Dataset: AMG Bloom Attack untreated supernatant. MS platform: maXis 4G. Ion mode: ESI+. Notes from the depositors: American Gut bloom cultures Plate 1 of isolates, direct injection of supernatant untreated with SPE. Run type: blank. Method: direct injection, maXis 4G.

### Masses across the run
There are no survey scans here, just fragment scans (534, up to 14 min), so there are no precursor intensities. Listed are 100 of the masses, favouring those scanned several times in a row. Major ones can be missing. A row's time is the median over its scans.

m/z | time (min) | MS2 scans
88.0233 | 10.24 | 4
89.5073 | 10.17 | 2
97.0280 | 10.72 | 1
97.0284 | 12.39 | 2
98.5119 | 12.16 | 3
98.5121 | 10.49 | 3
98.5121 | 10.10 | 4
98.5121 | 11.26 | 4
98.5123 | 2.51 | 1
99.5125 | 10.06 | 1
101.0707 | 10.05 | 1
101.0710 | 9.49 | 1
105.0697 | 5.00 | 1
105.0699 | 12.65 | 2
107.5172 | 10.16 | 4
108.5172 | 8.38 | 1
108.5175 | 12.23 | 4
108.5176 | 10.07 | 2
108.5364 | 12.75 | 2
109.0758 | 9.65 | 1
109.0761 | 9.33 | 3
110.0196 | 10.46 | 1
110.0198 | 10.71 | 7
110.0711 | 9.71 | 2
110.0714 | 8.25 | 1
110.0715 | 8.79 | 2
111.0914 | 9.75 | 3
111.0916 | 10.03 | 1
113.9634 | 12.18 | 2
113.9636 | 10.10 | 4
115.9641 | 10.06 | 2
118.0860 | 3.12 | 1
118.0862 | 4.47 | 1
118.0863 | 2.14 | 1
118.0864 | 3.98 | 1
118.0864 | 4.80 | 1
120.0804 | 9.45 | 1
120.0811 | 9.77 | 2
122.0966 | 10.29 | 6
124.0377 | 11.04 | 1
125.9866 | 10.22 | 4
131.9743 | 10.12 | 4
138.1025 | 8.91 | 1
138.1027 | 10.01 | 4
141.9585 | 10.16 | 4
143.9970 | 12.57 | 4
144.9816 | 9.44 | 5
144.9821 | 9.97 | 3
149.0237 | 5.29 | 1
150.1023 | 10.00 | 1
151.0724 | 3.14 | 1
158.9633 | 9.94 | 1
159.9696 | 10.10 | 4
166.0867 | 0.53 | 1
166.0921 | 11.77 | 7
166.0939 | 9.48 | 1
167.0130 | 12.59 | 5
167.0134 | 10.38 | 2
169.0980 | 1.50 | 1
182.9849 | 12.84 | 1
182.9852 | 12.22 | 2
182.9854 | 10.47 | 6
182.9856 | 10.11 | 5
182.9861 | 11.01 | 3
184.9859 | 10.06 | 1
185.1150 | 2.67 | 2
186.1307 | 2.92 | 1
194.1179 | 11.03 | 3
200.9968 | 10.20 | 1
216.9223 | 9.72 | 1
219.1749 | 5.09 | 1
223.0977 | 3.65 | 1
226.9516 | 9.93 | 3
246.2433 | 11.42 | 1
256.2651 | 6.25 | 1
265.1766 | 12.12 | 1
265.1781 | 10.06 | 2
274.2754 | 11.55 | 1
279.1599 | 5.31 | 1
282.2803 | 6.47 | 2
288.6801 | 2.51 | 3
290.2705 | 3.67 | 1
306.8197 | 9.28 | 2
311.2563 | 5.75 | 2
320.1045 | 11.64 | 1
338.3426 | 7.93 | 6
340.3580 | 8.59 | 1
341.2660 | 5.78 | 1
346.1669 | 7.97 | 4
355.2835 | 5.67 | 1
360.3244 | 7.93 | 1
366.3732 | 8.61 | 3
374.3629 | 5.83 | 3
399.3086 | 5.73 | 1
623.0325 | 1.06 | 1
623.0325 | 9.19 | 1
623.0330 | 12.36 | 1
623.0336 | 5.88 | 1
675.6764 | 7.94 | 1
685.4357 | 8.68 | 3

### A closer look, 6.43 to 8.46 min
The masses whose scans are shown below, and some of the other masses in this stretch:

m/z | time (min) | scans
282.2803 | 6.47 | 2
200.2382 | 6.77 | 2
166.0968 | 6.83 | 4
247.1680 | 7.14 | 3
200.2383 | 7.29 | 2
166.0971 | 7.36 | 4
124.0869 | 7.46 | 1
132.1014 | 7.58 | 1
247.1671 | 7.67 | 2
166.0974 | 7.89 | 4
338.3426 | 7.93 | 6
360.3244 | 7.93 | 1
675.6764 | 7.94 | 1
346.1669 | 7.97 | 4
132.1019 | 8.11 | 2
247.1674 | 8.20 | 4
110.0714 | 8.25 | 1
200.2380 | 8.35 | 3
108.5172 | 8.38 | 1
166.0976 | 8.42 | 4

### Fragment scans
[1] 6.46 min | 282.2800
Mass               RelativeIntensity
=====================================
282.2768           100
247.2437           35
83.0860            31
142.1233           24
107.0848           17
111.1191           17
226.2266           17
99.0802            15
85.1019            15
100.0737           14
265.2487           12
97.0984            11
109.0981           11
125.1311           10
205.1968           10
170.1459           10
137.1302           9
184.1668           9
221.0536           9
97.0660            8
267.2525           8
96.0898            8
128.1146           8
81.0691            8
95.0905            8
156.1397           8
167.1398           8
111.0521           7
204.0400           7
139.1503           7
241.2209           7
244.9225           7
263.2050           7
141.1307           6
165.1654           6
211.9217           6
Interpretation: By mass alone: 142.1233 C8H16NO+, 85.1019 C6H13+, 83.0860 C6H11+. Tentative formulas, best first: C18H36NO+, score 0.35. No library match.

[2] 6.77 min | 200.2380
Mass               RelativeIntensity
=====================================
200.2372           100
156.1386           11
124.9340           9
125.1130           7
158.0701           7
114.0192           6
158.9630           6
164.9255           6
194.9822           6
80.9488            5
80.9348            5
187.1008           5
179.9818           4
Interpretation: Best ion formula, uncertain: C13H30N+.

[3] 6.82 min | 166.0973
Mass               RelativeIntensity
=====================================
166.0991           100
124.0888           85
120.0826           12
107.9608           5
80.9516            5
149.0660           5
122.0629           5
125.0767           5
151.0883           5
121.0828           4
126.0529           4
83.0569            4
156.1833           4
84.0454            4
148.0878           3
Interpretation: Composition C8H12N3O+; not identified further. A better scan would help confirm this.

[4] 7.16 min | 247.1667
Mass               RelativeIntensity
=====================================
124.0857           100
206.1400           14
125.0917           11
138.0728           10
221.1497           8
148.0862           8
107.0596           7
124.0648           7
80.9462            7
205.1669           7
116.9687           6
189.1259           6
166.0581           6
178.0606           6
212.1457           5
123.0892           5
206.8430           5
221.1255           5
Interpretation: Composition C12H19N6+; not identified further. A better scan would help confirm this.

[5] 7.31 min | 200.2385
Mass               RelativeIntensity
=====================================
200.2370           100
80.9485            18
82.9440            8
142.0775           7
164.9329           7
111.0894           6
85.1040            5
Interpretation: Best ion formula, uncertain: C13H30N+. A better scan would help confirm this.

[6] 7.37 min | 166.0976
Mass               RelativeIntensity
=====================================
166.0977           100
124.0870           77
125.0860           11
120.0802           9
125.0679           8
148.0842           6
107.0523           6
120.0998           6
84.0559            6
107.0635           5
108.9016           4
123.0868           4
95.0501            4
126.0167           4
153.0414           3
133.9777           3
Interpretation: Ion C8H12N3O+, likely [M+H]+ of C8H11N3O; structure open. A better scan would help confirm this.
Assigned peaks:
- 84.0559 C3H6N3+
- 95.0501 C6H7O+
- 124.0870 C6H10N3+
- 166.0977 C8H12N3O+ (precursor)

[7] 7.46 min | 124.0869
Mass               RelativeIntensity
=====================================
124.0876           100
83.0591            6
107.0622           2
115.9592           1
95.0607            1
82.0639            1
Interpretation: Composition C6H10N3+; not identified further. A better scan would help confirm this.

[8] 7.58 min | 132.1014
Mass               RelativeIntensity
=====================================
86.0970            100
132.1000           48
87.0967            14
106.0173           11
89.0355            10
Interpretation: Ion C6H14NO2+, likely [M+H]+ of C6H13NO2; structure open.
Assigned peaks:
- 86.0970 C5H12N+
Structure candidates for C6H13NO2 [M+H]+, most likely first:
- Leucine, CC(C)CC(N)C(=O)O (0.14)
- something else (0.86)

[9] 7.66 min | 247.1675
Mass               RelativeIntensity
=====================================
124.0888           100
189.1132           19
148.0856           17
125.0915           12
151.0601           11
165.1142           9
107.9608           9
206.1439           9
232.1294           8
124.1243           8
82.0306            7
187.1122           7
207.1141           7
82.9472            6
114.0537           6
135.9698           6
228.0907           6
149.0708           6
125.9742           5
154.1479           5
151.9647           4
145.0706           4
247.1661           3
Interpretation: Composition C12H19N6+; not identified further. A better scan would help confirm this. Some main peaks are unassigned, so the spectrum may be mixed.

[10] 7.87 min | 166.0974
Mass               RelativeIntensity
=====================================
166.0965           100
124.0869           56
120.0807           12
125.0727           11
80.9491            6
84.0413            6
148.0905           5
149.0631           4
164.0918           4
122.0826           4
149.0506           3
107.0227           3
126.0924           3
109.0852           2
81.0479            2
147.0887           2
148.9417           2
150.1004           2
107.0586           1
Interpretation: Ion C8H12N3O+, likely [M+H]+ of C8H11N3O; structure open. A better scan would help confirm this.
Assigned peaks:
- 124.0869 C6H10N3+

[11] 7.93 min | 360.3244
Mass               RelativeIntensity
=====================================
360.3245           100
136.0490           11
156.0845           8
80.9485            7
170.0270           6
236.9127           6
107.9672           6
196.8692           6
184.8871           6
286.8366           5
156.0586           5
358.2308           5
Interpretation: Best ion formula, uncertain: C22H43NNaO+. This ion alone may not settle the call.

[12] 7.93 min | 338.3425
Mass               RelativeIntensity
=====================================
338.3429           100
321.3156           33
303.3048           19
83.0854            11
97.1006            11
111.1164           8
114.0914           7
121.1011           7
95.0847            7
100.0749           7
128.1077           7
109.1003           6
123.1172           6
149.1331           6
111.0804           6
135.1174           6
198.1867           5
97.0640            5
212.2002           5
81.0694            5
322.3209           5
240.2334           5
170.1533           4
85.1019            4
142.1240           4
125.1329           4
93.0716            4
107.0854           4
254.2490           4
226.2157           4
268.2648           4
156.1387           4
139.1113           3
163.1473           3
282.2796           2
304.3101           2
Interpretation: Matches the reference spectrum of FA 22:1 amide: C22H43NO, ion [M+H]+.
Assigned peaks:
- 81.0694 C6H9+
- 83.0854 C6H11+
- 85.1019 C6H13+
- 95.0847 C7H11+
- 97.0640 C6H9O+
- 97.1006 C7H13+
- 100.0749 C5H10NO+
- 107.0854 C8H11+
- 109.1003 C8H13+
- 111.0804 C7H11O+
- 111.1164 C8H15+
- 114.0914 C6H12NO+
- 121.1011 C9H13+
- 123.1172 C9H15+
- 125.1329 C9H17+
- 128.1077 C7H14NO+
- 135.1174 C10H15+
- 139.1113 C9H15O+
- 149.1331 C11H17+
- 156.1387 C9H18NO+
- 163.1473 C12H19+
- 170.1533 C10H20NO+
- 198.1867 C12H24NO+
- 212.2002 C13H26NO+
- 226.2157 C14H28NO+
- 240.2334 C15H30NO+
- 254.2490 C16H32NO+
- 268.2648 C17H34NO+
- 282.2796 C18H36NO+
- 303.3048 C22H39+
- 321.3156 C22H41O+
- 338.3429 C22H44NO+ (precursor)

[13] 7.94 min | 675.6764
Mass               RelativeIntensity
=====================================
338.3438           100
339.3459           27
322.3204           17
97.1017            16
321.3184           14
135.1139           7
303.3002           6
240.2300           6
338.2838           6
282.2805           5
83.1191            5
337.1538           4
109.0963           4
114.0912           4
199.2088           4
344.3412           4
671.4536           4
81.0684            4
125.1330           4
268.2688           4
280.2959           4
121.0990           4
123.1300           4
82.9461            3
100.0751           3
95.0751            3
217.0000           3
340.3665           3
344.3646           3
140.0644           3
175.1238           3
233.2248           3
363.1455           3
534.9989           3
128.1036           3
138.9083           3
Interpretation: Elutes with scan 12, and the two masses fit one molecule, C22H43NO, as [M+H]+ there and [2M+H]+ here. A weak lead: FA 22:1 amide, C22H43NO, [2M+H]+. This ion alone may not settle the call.
Assigned peaks:
- 97.1017 C7H13+
- 114.0912 C6H12NO+
- 135.1139 C5H15N2O2+
- 282.2805 C18H36NO+
- 303.3002 C17H39N2O2+
- 338.3438 C22H44NO+

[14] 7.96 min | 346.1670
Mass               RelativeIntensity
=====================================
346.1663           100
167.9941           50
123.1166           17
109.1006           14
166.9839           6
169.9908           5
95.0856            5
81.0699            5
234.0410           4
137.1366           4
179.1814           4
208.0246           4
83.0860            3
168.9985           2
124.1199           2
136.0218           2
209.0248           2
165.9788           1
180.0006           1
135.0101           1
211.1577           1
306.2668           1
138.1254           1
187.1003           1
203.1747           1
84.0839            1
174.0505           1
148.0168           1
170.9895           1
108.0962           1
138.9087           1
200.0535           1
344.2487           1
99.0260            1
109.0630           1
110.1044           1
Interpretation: Best ion formula, uncertain: C19H24NO5+. This spectrum alone may not be enough to confirm it.

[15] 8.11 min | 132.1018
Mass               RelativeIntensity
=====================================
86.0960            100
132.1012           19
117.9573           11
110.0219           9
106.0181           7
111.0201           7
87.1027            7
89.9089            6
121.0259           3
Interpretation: Ion C6H14NO2+, likely [M+H]+ of C6H13NO2; structure open. A better scan would help confirm this.
Assigned peaks:
- 86.0960 C5H12N+
- 132.1012 C6H14NO2+ (precursor)
Structure candidates for C6H13NO2 [M+H]+, most likely first:
- Leucine, CC(C)CC(N)C(=O)O (0.47)
- Isoleucine, CCC(C)C(N)C(=O)O (0.06)
- something else (0.47)

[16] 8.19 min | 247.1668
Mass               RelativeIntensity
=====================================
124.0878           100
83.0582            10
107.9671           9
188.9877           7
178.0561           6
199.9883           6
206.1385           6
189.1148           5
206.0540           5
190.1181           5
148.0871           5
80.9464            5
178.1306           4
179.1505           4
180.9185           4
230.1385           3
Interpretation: Composition C12H19N6+; not identified further. A better scan would help confirm this.
Assigned peaks:
- 124.0878 C6H10N3+
- 148.0871 C8H10N3+
- 189.1148 C10H13N4+

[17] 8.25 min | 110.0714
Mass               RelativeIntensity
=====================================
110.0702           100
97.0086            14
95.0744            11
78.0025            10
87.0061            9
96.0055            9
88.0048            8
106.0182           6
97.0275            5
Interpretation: Best ion formula, uncertain: C5H8N3+.

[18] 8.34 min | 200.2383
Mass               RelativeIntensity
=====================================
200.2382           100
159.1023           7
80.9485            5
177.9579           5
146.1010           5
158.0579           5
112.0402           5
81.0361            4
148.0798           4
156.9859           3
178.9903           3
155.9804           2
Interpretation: Best ion formula, uncertain: C13H30N+.

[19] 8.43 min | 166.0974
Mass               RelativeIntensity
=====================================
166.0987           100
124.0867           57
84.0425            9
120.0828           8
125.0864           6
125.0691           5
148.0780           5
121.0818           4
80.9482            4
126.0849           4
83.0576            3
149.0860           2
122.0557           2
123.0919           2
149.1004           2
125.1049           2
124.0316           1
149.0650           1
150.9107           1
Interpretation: Ion C8H12N3O+, likely [M+H]+ of C8H11N3O; structure open. A better scan would help confirm this.
Assigned peaks:
- 124.0867 C6H10N3+
- 166.0987 C8H12N3O+ (precursor)
Structure candidates for C8H11N3O [M+H]+, most likely first:
- N-(2,5-dimethylpyrimidin-4-yl)acetamide, CC(=O)Nc1nc(C)ncc1C (in silico) (0.07)
- N-(4,6-dimethylpyrimidin-2-yl)acetamide, CC(=O)Nc1nc(C)cc(C)n1 (0.03)
- something else (0.90)

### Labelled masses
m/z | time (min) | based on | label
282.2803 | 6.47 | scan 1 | unassigned
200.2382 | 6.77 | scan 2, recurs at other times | tentatively C13H30N+ (perhaps background, or a peak's tail)
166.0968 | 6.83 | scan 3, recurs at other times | probably C8H12N3O+ (perhaps background, or a peak's tail)
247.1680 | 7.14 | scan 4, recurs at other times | probably C12H19N6+ (perhaps background, or a peak's tail)
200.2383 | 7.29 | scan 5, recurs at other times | tentatively C13H30N+ (perhaps background, or a peak's tail)
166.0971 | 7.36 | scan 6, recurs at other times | probably C8H11N3O [M+H]+ (perhaps background, or a peak's tail)
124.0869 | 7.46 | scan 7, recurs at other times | probably C6H10N3+ (perhaps background, or a peak's tail)
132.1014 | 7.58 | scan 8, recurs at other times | probably C6H13NO2 [M+H]+ (perhaps background, or a peak's tail)
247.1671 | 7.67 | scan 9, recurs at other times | probably C12H19N6+ (the spectrum may be mixed) (perhaps background, or a peak's tail)
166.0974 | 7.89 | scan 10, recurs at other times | probably C8H11N3O [M+H]+ (perhaps background, or a peak's tail)
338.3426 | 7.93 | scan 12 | putatively FA 22:1 amide, C22H43NO [M+H]+, usually a lab contaminant
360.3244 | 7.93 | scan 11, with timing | probably [M+Na]+ of the molecule that gives 338.3426 (putatively FA 22:1 amide), usually a lab contaminant
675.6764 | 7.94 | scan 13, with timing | probably [2M+H]+ of the molecule that gives 338.3426 (putatively FA 22:1 amide), usually a lab contaminant
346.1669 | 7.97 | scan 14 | tentatively C19H24NO5+
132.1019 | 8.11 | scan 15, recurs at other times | probably C6H13NO2 [M+H]+ (perhaps background, or a peak's tail)
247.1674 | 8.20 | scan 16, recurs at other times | probably C12H19N6+ (perhaps background, or a peak's tail)
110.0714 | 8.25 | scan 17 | tentatively C5H8N3+
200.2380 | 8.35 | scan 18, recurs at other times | tentatively C13H30N+ (perhaps background, or a peak's tail)
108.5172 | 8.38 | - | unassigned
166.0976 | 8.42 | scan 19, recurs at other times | probably C8H11N3O [M+H]+ (perhaps background, or a peak's tail)

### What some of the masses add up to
- At 7.93 min, 3 masses probably come from one molecule, putatively FA 22:1 amide (C22H43NO), usually a lab contaminant: 338.3426 [M+H]+, 360.3244 [M+Na]+ and 675.6764 [2M+H]+.